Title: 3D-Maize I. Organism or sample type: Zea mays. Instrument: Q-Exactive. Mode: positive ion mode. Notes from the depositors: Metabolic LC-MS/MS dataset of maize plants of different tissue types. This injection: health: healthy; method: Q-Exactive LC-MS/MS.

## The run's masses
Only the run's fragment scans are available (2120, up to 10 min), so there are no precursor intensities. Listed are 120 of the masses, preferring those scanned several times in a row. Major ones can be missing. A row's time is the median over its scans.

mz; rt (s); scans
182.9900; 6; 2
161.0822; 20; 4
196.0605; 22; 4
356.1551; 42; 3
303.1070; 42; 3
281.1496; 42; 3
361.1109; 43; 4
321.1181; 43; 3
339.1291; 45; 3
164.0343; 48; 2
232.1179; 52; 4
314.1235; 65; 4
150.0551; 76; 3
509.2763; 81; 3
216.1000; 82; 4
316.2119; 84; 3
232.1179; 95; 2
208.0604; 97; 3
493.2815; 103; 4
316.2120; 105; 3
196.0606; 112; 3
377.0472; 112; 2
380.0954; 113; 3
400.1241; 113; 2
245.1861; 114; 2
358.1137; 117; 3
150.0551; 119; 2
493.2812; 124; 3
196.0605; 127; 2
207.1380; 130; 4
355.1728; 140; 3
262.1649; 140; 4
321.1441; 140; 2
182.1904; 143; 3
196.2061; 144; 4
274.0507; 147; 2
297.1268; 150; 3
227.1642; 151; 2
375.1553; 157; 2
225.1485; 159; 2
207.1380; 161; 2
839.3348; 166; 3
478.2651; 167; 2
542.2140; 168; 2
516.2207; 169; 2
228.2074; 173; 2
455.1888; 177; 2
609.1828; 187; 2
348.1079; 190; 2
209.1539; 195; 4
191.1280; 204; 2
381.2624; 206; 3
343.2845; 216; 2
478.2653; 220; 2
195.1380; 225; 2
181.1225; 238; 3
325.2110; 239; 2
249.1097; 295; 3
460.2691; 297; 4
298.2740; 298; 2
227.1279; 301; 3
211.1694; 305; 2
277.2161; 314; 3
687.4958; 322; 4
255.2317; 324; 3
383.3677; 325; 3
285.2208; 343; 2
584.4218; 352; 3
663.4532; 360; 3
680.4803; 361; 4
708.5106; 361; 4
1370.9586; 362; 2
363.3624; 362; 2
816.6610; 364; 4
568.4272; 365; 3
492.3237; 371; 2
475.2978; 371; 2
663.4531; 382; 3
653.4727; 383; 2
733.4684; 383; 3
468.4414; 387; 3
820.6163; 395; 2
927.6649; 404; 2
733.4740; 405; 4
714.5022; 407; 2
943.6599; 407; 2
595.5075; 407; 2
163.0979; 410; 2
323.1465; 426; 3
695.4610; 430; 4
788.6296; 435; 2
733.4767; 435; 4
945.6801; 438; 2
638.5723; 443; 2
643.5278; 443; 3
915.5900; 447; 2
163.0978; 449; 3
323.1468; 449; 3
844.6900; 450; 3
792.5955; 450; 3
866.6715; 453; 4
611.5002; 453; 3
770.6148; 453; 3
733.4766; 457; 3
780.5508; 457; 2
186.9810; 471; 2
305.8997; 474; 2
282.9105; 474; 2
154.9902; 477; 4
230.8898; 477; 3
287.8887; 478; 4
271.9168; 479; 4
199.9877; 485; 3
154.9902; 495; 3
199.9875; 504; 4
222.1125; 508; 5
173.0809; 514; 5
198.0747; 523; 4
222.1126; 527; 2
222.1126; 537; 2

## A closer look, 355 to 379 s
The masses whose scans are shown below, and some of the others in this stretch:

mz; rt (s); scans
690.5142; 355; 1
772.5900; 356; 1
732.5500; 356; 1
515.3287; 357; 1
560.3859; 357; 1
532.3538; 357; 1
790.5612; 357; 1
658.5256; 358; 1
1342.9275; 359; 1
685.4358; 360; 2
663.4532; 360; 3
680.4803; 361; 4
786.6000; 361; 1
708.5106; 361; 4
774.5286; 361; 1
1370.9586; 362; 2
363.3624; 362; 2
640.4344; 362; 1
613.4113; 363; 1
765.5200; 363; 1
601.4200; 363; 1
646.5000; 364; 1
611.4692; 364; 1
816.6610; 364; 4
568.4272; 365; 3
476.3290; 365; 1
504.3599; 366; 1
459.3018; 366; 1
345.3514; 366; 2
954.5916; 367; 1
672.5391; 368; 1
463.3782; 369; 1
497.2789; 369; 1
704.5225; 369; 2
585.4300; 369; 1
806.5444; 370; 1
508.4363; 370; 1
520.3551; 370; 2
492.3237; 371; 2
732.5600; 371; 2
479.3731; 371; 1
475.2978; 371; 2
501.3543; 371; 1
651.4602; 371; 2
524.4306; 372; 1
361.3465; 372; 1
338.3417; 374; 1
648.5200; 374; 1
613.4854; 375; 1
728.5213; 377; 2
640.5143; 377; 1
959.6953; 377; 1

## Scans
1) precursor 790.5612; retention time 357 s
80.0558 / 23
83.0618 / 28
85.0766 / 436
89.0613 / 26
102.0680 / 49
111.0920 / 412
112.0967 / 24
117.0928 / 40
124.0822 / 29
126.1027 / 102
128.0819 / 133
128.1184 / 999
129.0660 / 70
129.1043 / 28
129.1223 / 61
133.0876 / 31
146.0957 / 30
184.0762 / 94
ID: Ion formula probably C42H81NO10P+. This scan alone may not settle the call.

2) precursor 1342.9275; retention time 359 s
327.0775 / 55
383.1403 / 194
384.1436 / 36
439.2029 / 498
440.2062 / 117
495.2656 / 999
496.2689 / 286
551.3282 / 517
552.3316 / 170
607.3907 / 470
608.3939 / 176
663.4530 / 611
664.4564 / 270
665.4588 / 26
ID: Ion formula probably C84H130NO8P2+. This ion alone may not settle the call. Some main peaks are unassigned, so the spectrum may be mixed.

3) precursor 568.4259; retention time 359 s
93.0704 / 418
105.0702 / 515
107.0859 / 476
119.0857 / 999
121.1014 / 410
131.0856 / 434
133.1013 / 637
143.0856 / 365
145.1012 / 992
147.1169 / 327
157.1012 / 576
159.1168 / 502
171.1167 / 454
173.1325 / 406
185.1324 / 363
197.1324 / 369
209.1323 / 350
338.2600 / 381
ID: By mass alone: 173.1325 C13H17+, 171.1167 C13H15+, 159.1168 C12H15+, 157.1012 C12H13+, 147.1169 C11H15+, 145.1012 C11H13+, 143.0856 C11H11+, 133.1013 C10H13+, 131.0856 C10H11+, 121.1014 C9H13+, 119.0857 C9H11+, 107.0859 C8H11+, 105.0702 C8H9+, 93.0704 C7H9+. Formula candidates: C38H54N3O+, score 0.17. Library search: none.

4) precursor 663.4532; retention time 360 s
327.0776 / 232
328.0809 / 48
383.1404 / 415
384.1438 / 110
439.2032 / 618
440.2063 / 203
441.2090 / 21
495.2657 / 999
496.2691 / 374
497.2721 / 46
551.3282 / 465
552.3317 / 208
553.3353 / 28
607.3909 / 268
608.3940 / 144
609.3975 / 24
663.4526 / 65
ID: C42H63O4P, seen as [M+H]+. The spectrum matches Tris(2,4-di-tert-butylphenyl)phosphate, CC(C)(C)c1cc(C(C)(C)C)ccc1OP(=O)(Oc1ccc(C(C)(C)C)cc1C(C)(C)C)Oc1ccc(C(C)(C)C)cc1C(C)(C)C (MSI level 2). Compound class: Organic acids and derivatives / Organic phosphoric acids and derivatives.
Assigned peaks: 663.4526 = precursor; 607.3909 = C38H56O4P+; 551.3282 = C34H48O4P+; 495.2657 = C30H40O4P+; 439.2032 = C26H32O4P+; 383.1404 = C22H24O4P+; 327.0776 = C18H16O4P+

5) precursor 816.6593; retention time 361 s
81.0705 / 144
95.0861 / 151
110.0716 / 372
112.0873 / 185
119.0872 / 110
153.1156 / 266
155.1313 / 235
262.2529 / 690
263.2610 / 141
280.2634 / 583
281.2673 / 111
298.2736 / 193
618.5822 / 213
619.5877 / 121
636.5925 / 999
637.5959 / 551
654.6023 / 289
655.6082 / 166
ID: C46H90NO10+; most likely C46H89NO10 as [M+H]+. No structure assigned. Confidence 0.83.
Assigned peaks: 654.6023 = C40H80NO5+; 637.5959 = C44H77O2+; 636.5925 = C40H78NO4+; 618.5822 = C40H76NO3+; 298.2736 = C18H36NO2+; 280.2634 = C18H34NO+; 262.2529 = C18H32N+; 95.0861 = C7H11+; 81.0705 = C6H9+

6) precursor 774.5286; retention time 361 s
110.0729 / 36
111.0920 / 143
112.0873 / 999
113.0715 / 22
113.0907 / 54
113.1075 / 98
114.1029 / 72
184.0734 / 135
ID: By mass alone: 114.1029 C5H12N3+, 113.1075 C6H13N2+, 112.0873 C5H10N3+, 111.0920 C6H11N2+. No confident formula. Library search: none.

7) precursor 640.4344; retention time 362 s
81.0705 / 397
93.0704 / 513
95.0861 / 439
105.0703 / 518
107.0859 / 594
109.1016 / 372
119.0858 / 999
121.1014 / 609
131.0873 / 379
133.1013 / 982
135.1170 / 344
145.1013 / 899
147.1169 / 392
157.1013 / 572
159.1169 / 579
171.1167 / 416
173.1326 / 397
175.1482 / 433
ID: Ion formula probably C42H58NO4+. Confidence 0.72.
Assigned peaks: 175.1482 = C13H19+; 173.1326 = C13H17+; 171.1167 = C13H15+; 159.1169 = C12H15+; 157.1013 = C12H13+; 147.1169 = C11H15+; 145.1013 = C11H13+; 135.1170 = C10H15+; 133.1013 = C10H13+; 121.1014 = C9H13+; 119.0858 = C9H11+; 109.1016 = C8H13+; 107.0859 = C8H11+; 105.0703 = C8H9+; 95.0861 = C7H11+; 93.0704 = C7H9+; 81.0705 = C6H9+

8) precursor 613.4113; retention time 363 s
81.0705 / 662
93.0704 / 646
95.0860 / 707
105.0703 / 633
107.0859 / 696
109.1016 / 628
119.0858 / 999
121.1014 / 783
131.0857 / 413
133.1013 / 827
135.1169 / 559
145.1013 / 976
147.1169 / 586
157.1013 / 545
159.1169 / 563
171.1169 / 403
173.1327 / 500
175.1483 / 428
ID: C37H57O7+; most likely C37H56O7 as [M+H]+. No structure assigned. Confidence 0.72.
Assigned peaks: 175.1483 = C13H19+; 173.1327 = C13H17+; 171.1169 = C13H15+; 159.1169 = C12H15+; 157.1013 = C12H13+; 147.1169 = C11H15+; 145.1013 = C11H13+; 135.1169 = C10H15+; 133.1013 = C10H13+; 131.0857 = C10H11+; 121.1014 = C9H13+; 119.0858 = C9H11+; 109.1016 = C8H13+; 107.0859 = C8H11+; 105.0703 = C8H9+; 95.0860 = C7H11+; 93.0704 = C7H9+; 81.0705 = C6H9+

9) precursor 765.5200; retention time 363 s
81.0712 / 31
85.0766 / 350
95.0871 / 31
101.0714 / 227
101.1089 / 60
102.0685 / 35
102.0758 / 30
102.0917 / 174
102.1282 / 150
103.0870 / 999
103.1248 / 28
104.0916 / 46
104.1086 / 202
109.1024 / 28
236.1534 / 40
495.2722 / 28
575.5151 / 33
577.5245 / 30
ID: By mass alone: 103.0870 C4H11N2O+, 102.1282 C6H16N+, 102.0917 C5H12NO+, 101.0714 C4H9N2O+, 85.0766 C4H9N2+. No confident formula. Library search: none.

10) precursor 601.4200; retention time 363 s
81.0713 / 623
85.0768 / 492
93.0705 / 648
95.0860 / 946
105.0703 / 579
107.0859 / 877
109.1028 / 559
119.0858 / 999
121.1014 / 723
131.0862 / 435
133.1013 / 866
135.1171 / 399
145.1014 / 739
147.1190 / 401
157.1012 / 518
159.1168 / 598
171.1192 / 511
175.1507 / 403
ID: By mass alone: 159.1168 C12H15+, 157.1012 C12H13+, 145.1014 C11H13+, 135.1171 C10H15+, 133.1013 C10H13+, 131.0862 C10H11+, 121.1014 C9H13+, 119.0858 C9H11+, 107.0859 C8H11+, 105.0703 C8H9+, 95.0860 C7H11+, 93.0705 C7H9+, 85.0768 C4H9N2+. No confident formula. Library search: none.

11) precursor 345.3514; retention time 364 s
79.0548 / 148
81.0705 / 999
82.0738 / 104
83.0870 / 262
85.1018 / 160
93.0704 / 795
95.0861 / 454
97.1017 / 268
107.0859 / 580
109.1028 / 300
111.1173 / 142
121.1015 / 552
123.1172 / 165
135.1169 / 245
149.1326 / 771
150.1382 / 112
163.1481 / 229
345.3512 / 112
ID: Ion formula probably C25H45+. Confidence 0.81.
Assigned peaks: 345.3512 = precursor; 163.1481 = C12H19+; 149.1326 = C11H17+; 135.1169 = C10H15+; 123.1172 = C9H15+; 121.1015 = C9H13+; 111.1173 = C8H15+; 107.0859 = C8H11+; 97.1017 = C7H13+; 95.0861 = C7H11+; 93.0704 = C7H9+; 85.1018 = C6H13+; 81.0705 = C6H9+; 79.0548 = C6H7+

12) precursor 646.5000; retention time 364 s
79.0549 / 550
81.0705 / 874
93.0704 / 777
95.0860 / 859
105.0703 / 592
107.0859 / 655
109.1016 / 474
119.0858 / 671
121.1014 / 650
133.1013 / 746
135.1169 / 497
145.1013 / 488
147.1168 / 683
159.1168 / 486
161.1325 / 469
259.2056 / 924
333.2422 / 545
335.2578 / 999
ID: Ion formula probably C39H68NO6+.
Assigned peaks: 335.2578 = C21H35O3+; 333.2422 = C21H33O3+; 259.2056 = C18H27O+; 161.1325 = C12H17+; 159.1168 = C12H15+; 147.1168 = C11H15+; 145.1013 = C11H13+; 135.1169 = C10H15+; 133.1013 = C10H13+; 121.1014 = C9H13+; 119.0858 = C9H11+; 109.1016 = C8H13+; 107.0859 = C8H11+; 105.0703 = C8H9+; 95.0860 = C7H11+; 93.0704 = C7H9+; 81.0705 = C6H9+; 79.0549 = C6H7+

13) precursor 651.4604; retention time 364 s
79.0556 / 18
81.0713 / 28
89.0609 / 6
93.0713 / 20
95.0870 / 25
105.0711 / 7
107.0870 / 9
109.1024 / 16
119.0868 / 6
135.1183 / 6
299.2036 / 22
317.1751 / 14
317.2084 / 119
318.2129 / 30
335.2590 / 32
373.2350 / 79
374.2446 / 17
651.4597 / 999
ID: Ion formula probably C39H64NaO6+.
Assigned peaks: 651.4597 = precursor; 373.2350 = C21H34NaO4+; 335.2590 = C21H35O3+; 317.2084 = C18H30NaO3+; 317.1751 = C19H25O4+; 119.0868 = C9H11+; 109.1024 = C8H13+; 105.0711 = C8H9+

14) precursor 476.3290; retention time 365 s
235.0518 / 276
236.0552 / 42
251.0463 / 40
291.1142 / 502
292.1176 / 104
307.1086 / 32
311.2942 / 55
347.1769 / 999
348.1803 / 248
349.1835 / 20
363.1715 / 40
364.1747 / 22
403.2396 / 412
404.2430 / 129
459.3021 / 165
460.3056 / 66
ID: [M+NH4]+ of C28H43O3P; best candidate, uncertain: bis(2,4-ditert-butylphenyl) hydrogen phosphite, CC(C)(C)c1ccc(OP(O)Oc2ccc(C(C)(C)C)cc2C(C)(C)C)c(C(C)(C)C)c1. Confidence 0.58. Class: Benzene and substituted derivatives.
Assigned peaks: 459.3021 = C28H44O3P+; 403.2396 = C24H36O3P+; 347.1769 = C20H28O3P+; 291.1142 = C16H20O3P+; 235.0518 = C12H12O3P+
Structure candidates for C28H43O3P [M+NH4]+, most likely first: bis(2,4-ditert-butylphenyl) hydrogen phosphite, CC(C)(C)c1ccc(OP(O)Oc2ccc(C(C)(C)C)cc2C(C)(C)C)c(C(C)(C)C)c1: 58%; other: 42%

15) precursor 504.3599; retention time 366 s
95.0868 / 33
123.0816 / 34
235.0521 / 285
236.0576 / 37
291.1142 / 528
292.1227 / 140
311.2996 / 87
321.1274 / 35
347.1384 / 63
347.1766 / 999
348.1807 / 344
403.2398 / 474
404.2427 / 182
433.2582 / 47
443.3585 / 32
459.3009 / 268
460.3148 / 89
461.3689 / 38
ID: Ion formula probably C32H46N3O2+. This scan alone may not settle the call. Confidence 0.78.
Assigned peaks: 459.3009 = C30H39N2O2+; 403.2398 = C26H31N2O2+; 347.1766 = C22H23N2O2+; 292.1227 = C18H16N2O2+•; 291.1142 = C18H15N2O2+

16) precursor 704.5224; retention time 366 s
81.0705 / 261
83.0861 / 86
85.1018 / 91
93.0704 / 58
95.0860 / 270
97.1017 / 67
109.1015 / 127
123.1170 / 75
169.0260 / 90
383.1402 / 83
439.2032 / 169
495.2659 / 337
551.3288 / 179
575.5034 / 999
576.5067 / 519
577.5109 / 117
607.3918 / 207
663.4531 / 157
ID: Tentatively CCCCC=CCC=CCCCCCCCC(=O)OC(COC(=O)CCCCCCCCCCCCCCCC)COP(=O)(O)OC or a related isomer (C38H71O8P, [M+NH4]+). Confidence 0.52. Class: Glycerophospholipids.
Assigned peaks: 575.5034 = C37H67O4+; 169.0260 = C4H10O5P+; 123.1170 = C9H15+; 109.1015 = C8H13+; 97.1017 = C7H13+; 95.0860 = C7H11+; 93.0704 = C7H9+; 85.1018 = C6H13+; 83.0861 = C6H11+; 81.0705 = C6H9+

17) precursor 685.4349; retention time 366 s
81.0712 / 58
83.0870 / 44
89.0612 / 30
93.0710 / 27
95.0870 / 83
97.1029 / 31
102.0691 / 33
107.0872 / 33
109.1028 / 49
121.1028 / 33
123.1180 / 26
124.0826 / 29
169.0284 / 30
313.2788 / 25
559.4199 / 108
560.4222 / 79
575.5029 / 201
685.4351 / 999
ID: Appears at about the same time as scan 4, and together they fit one molecule, C42H63O4P, as [M+H]+ there and [M+Na]+ here. So this ion is probably C42H63NaO4P+.

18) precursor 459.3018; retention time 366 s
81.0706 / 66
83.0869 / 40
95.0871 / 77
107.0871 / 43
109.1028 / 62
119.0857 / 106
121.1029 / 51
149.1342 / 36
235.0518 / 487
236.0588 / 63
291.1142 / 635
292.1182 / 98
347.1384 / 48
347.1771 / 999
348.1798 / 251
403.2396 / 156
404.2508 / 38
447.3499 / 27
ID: Comes out with scan 14, and the two masses fit one molecule, C28H43O3P, as [M+NH4]+ there and [M+H]+ here. That would make the ion C28H44O3P+.
Assigned peaks: 403.2396 = C24H36O3P+; 347.1771 = C20H28O3P+; 291.1142 = C16H20O3P+; 235.0518 = C12H12O3P+; 119.0857 = C9H11+; 81.0706 = C6H9+
Structure candidates for C28H43O3P [M+H]+, most likely first: bis(2,4-ditert-butylphenyl) hydrogen phosphite, CC(C)(C)c1ccc(OP(O)Oc2ccc(C(C)(C)C)cc2C(C)(C)C)c(C(C)(C)C)c1: 49%; bis(3,5-ditert-butylphenyl) hydrogen phosphite, CC(C)(C)c1cc(OP(O)Oc2cc(C(C)(C)C)cc(C(C)(C)C)c2)cc(C(C)(C)C)c1: 3%; bis(3,4-ditert-butylphenyl) hydrogen phosphite, CC(C)(C)c1ccc(OP(O)Oc2ccc(C(C)(C)C)c(C(C)(C)C)c2)cc1C(C)(C)C: 3%; other: 45%

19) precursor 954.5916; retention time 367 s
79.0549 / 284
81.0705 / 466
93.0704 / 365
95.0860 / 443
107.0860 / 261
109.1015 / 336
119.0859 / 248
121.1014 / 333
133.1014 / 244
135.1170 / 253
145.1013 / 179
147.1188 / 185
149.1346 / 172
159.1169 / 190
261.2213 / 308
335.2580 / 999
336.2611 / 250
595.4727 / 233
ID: By mass alone: 159.1169 C12H15+, 145.1013 C11H13+, 135.1170 C10H15+, 133.1014 C10H13+, 121.1014 C9H13+, 119.0859 C9H11+, 109.1015 C8H13+, 107.0860 C8H11+, 95.0860 C7H11+, 93.0704 C7H9+, 81.0705 C6H9+, 79.0549 C6H7+. No confident formula. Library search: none.

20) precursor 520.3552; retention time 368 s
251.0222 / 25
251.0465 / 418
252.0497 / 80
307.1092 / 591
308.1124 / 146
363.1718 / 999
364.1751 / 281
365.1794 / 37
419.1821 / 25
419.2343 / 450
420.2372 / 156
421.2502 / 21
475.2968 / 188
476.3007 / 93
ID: [M+NH4]+ of C30H47O4P; best candidate, uncertain: bis(2,4-ditert-butylphenyl) ethyl phosphate, CCOP(=O)(Oc1ccc(C(C)(C)C)cc1C(C)(C)C)Oc1ccc(C(C)(C)C)cc1C(C)(C)C. Confidence 0.67.
Assigned peaks: 475.2968 = C28H44O4P+; 419.2343 = C24H36O4P+; 363.1718 = C20H28O4P+; 307.1092 = C16H20O4P+; 251.0465 = C12H12O4P+
Structure candidates for C30H47O4P [M+NH4]+, most likely first: bis(2,4-ditert-butylphenyl) ethyl phosphate, CCOP(=O)(Oc1ccc(C(C)(C)C)cc1C(C)(C)C)Oc1ccc(C(C)(C)C)cc1C(C)(C)C: 67%; other: 33%

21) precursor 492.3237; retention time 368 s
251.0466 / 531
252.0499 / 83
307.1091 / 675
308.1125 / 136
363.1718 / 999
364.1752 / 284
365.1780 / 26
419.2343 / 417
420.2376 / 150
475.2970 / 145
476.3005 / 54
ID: [M+NH4]+ of C28H43O4P; best candidate, uncertain: bis(2,4-ditert-butylphenyl) hydrogen phosphate, CC(C)(C)c1ccc(OP(=O)(O)Oc2ccc(C(C)(C)C)cc2C(C)(C)C)c(C(C)(C)C)c1. Confidence 0.64. Class: Organic phosphoric acids and derivatives.
Assigned peaks: 475.2970 = C28H44O4P+; 419.2343 = C24H36O4P+; 363.1718 = C20H28O4P+; 307.1091 = C16H20O4P+; 251.0466 = C12H12O4P+
Structure candidates for C28H43O4P [M+NH4]+, most likely first: bis(2,4-ditert-butylphenyl) hydrogen phosphate, CC(C)(C)c1ccc(OP(=O)(O)Oc2ccc(C(C)(C)C)cc2C(C)(C)C)c(C(C)(C)C)c1: 64%; bis(2,6-ditert-butylphenyl) hydrogen phosphate, CC(C)(C)c1cccc(C(C)(C)C)c1OP(=O)(O)Oc1c(C(C)(C)C)cccc1C(C)(C)C: 4%; bis(3,5-ditert-butylphenyl) hydrogen phosphate, CC(C)(C)c1cc(OP(=O)(O)Oc2cc(C(C)(C)C)cc(C(C)(C)C)c2)cc(C(C)(C)C)c1: 3%; other: 29%

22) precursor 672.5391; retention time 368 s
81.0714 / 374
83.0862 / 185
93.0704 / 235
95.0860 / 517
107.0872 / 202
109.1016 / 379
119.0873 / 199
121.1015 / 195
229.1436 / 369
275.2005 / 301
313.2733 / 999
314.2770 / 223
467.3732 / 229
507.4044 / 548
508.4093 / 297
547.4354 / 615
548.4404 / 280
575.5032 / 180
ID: C38H74NO8+; most likely C38H70O8 as [M+NH4]+. No structure assigned. Confidence 0.71.
Assigned peaks: 575.5032 = C37H67O4+; 467.3732 = C28H51O5+; 313.2733 = C19H37O3+; 275.2005 = C18H27O2+; 229.1436 = C12H21O4+; 121.1015 = C9H13+; 109.1016 = C8H13+; 95.0860 = C7H11+; 93.0704 = C7H9+; 83.0862 = C6H11+

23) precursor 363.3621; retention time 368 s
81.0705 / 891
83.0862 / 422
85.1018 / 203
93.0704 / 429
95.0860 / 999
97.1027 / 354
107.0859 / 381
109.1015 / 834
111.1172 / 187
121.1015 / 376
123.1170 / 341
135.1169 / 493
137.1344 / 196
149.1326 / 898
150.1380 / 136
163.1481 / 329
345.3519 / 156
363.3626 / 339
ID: Ion formula C25H47O+; adduct and structure open. Confidence 0.99.
Assigned peaks: 363.3626 = precursor; 345.3519 = C25H45+; 163.1481 = C12H19+; 149.1326 = C11H17+; 135.1169 = C10H15+; 123.1170 = C9H15+; 121.1015 = C9H13+; 111.1172 = C8H15+; 109.1015 = C8H13+; 107.0859 = C8H11+; 95.0860 = C7H11+; 93.0704 = C7H9+; 85.1018 = C6H13+; 83.0862 = C6H11+; 81.0705 = C6H9+

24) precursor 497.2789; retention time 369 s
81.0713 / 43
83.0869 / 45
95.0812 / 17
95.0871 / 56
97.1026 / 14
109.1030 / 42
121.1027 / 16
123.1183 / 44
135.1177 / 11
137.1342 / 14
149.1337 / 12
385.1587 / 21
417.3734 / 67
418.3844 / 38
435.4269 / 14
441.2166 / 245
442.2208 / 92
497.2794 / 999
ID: Elutes with scan 21, and the two masses fit one molecule, C28H43O4P, as [M+NH4]+ there and [M+Na]+ here. The ion is then C28H43NaO4P+.

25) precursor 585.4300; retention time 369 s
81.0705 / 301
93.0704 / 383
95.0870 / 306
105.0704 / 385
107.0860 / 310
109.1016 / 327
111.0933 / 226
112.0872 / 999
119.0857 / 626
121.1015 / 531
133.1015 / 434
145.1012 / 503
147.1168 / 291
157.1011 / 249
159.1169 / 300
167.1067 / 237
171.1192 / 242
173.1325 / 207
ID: [M+H]+ of C40H56O3; best candidate, uncertain: Antheraxanthin, CC(C=CC=C(C)C=CC1=C(C)CC(O)CC1(C)C)=CC=CC=C(C)C=CC=C(C)C=CC12OC1(C)CC(O)CC2(C)C. Confidence 0.52. Class: Prenol lipids.
Assigned peaks: 173.1325 = C13H17+; 167.1067 = C10H15O2+; 159.1169 = C12H15+; 157.1011 = C12H13+; 147.1168 = C11H15+; 145.1012 = C11H13+; 133.1015 = C10H13+; 121.1015 = C9H13+; 119.0857 = C9H11+; 109.1016 = C8H13+; 107.0860 = C8H11+; 105.0704 = C8H9+; 93.0704 = C7H9+; 81.0705 = C6H9+
Structure candidates for C40H56O3 [M+H]+, most likely first: Antheraxanthin, CC(C=CC=C(C)C=CC1=C(C)CC(O)CC1(C)C)=CC=CC=C(C)C=CC=C(C)C=CC12OC1(C)CC(O)CC2(C)C: 52%; Flavoxanthin, CC(C=CC=C(C)C=CC1C(C)=CC(O)CC1(C)C)=CC=CC=C(C)C=CC=C(C)C1C=C2C(C)(C)CC(O)CC2(C)O1: 14%; CC(C=CC=C(C)C=CC1C(C)=CC(O)CC1(C)C)=CC=CC=C(C)C=CC=C(C)C=CC1(O)C(C)=CC(O)CC1(C)C: 7%; other: 27%

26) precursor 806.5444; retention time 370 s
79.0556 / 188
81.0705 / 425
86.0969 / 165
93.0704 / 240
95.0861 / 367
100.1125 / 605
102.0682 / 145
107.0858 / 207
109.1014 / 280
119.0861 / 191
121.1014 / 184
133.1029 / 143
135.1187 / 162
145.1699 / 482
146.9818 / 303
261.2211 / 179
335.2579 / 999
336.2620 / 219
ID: Ion formula probably C45H76NO11+. This scan alone may not settle the call. Confidence 0.77.
Assigned peaks: 335.2579 = C21H35O3+; 261.2211 = C18H29O+; 121.1014 = C9H13+; 119.0861 = C9H11+; 109.1014 = C8H13+; 107.0858 = C8H11+; 95.0861 = C7H11+; 93.0704 = C7H9+; 81.0705 = C6H9+

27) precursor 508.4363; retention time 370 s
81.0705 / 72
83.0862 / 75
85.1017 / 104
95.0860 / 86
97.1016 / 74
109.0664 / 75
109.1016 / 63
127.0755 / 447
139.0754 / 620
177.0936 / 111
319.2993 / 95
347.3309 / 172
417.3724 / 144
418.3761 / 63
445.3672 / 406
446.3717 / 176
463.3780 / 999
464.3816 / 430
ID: Ion formula probably C31H58NO4+. Confidence 0.83.
Assigned peaks: 463.3780 = C29H51O4+; 445.3672 = C29H49O3+; 417.3724 = C28H49O2+; 347.3309 = C24H43O+; 319.2993 = C22H39O+; 139.0754 = C8H11O2+; 127.0755 = C7H11O2+; 109.1016 = C8H13+; 97.1016 = C7H13+; 95.0860 = C7H11+; 85.1017 = C6H13+; 83.0862 = C6H11+; 81.0705 = C6H9+

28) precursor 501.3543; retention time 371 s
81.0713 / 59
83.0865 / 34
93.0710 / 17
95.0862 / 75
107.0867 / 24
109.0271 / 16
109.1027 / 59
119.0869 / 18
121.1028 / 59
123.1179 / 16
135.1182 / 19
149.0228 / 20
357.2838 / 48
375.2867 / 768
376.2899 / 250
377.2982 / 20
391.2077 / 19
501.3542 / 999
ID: Ion formula probably C29H50NaO5+. This ion alone may not settle the call. Confidence 0.76.
Assigned peaks: 501.3542 = precursor; 375.2867 = C22H40NaO3+; 95.0862 = C7H11+; 83.0865 = C6H11+

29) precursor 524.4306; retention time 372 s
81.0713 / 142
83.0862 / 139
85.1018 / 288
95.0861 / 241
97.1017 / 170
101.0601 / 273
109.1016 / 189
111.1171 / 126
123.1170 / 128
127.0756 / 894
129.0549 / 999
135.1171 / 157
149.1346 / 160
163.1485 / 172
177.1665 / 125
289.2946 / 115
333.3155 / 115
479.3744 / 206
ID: Ion formula probably C31H58NO5+. Confidence 0.59.
Assigned peaks: 479.3744 = C29H51O5+; 333.3155 = C23H41O+; 163.1485 = C12H19+; 135.1171 = C10H15+; 129.0549 = C6H9O3+; 127.0756 = C7H11O2+; 123.1170 = C9H15+; 111.1171 = C8H15+; 109.1016 = C8H13+; 101.0601 = C5H9O2+; 97.1017 = C7H13+; 95.0861 = C7H11+; 85.1018 = C6H13+; 83.0862 = C6H11+

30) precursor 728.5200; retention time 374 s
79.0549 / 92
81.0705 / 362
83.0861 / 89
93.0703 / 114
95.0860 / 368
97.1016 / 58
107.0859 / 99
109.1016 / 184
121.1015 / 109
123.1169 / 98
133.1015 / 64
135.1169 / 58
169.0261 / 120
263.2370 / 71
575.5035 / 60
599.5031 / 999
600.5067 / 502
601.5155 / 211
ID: [M+NH4]+ of C40H71O8P; probably CCCCCC=CCC=CCCCCCCCC(=O)OCC(COP(=O)(O)OC)OC(=O)CCCCCCCC=CCC=CCCCCC or a near isomer. Confidence 0.72.
Assigned peaks: 599.5031 = C39H67O4+; 575.5035 = C37H67O4+; 263.2370 = C18H31O+; 169.0261 = C4H10O5P+; 135.1169 = C10H15+; 133.1015 = C10H13+; 123.1169 = C9H15+; 121.1015 = C9H13+; 109.1016 = C8H13+; 107.0859 = C8H11+; 97.1016 = C7H13+; 95.0860 = C7H11+; 93.0703 = C7H9+; 83.0861 = C6H11+; 81.0705 = C6H9+; 79.0549 = C6H7+

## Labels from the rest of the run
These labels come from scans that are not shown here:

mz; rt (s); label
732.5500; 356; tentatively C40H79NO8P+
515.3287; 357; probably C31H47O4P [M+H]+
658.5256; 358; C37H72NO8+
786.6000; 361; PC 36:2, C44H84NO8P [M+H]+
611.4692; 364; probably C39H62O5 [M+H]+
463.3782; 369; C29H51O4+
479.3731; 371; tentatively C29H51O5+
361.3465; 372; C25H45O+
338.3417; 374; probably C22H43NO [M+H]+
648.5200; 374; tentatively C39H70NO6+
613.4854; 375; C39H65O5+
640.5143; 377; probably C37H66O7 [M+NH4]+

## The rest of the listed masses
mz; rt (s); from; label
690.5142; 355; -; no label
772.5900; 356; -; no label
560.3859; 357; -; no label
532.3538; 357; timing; probably [M+NH4]+ of the molecule that gives 515.3287 (C31H47O4P)
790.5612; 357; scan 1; tentatively C42H81NO10P+
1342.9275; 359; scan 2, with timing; probably [2M+NH4]+ of the molecule that gives 663.4532 (putatively Tris(2,4-di-tert-butylphenyl)phosphate), usually a lab contaminant
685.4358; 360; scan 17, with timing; probably [M+Na]+ of the molecule that gives 663.4532 (putatively Tris(2,4-di-tert-butylphenyl)phosphate), usually a lab contaminant
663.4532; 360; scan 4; putatively Tris(2,4-di-tert-butylphenyl)phosphate, C42H63O4P [M+H]+, usually a lab contaminant
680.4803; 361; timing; probably [M+NH4]+ of the molecule that gives 663.4532 (putatively Tris(2,4-di-tert-butylphenyl)phosphate), usually a lab contaminant
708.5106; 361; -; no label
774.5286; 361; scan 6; no label
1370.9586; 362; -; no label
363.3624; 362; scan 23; C25H47O+
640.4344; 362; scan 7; tentatively C42H58NO4+
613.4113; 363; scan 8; probably C37H56O7 [M+H]+
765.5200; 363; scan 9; no label
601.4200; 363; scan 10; no label
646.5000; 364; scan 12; tentatively C39H68NO6+
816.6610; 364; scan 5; probably C46H89NO10 [M+H]+
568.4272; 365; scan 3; no label
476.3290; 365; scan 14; tentatively bis(2,4-ditert-butylphenyl) hydrogen phosphite, C28H43O3P [M+NH4]+, usually a lab contaminant
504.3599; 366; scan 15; tentatively C32H46N3O2+
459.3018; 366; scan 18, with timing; probably [M+H]+ of the molecule that gives 476.3290 (C28H43O3P), usually a lab contaminant
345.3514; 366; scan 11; tentatively C25H45+
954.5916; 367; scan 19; no label
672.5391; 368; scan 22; probably C38H70O8 [M+NH4]+
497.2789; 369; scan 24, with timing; probably [M+Na]+ of the molecule that gives 492.3237 (C28H43O4P), usually a lab contaminant
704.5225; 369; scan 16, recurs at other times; tentatively CCCCC=CCC=CCCCCCCCC(=O)OC(COC(=O)CCCCCCCCCCCCCCCC)COP(=O)(O)OC or an isomer, C38H71O8P [M+NH4]+ (perhaps background, or a peak's tail)
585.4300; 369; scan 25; tentatively Antheraxanthin, C40H56O3 [M+H]+
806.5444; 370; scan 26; tentatively C45H76NO11+
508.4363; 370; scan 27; tentatively C31H58NO4+
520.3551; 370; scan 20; tentatively bis(2,4-ditert-butylphenyl) ethyl phosphate, C30H47O4P [M+NH4]+, usually a lab contaminant
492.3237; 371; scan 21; tentatively bis(2,4-ditert-butylphenyl) hydrogen phosphate, C28H43O4P [M+NH4]+, usually a lab contaminant
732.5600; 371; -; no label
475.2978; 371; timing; probably [M+H]+ of the molecule that gives 492.3237 (C28H43O4P), usually a lab contaminant
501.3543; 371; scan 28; tentatively C29H50NaO5+
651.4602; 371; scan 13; tentatively C39H64NaO6+
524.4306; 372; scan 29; tentatively C31H58NO5+
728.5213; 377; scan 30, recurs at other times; likely CCCCCC=CCC=CCCCCCCCC(=O)OCC(COP(=O)(O)OC)OC(=O)CCCCCCCC=CCC=CCCCCC or an isomer, C40H71O8P [M+NH4]+ (perhaps background, or a peak's tail)
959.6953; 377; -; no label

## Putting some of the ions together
- At 357 s, 2 masses probably come from one molecule, C31H47O4P: 515.3287 [M+H]+ and 532.3538 [M+NH4]+.
- At 360 s, 4 masses probably come from one molecule, putatively Tris(2,4-di-tert-butylphenyl)phosphate (C42H63O4P), usually a lab contaminant: 663.4532 [M+H]+, 685.4358 [M+Na]+, 680.4803 [M+NH4]+ and 1342.9275 [2M+NH4]+.
- At 365 s, 2 masses probably come from one molecule, tentatively bis(2,4-ditert-butylphenyl) hydrogen phosphite (C28H43O3P), usually a lab contaminant: 476.3290 [M+NH4]+ and 459.3018 [M+H]+.
- At 371 s, 3 masses probably come from one molecule, tentatively bis(2,4-ditert-butylphenyl) hydrogen phosphate (C28H43O4P), usually a lab contaminant: 492.3237 [M+NH4]+, 475.2978 [M+H]+ and 497.2789 [M+Na]+.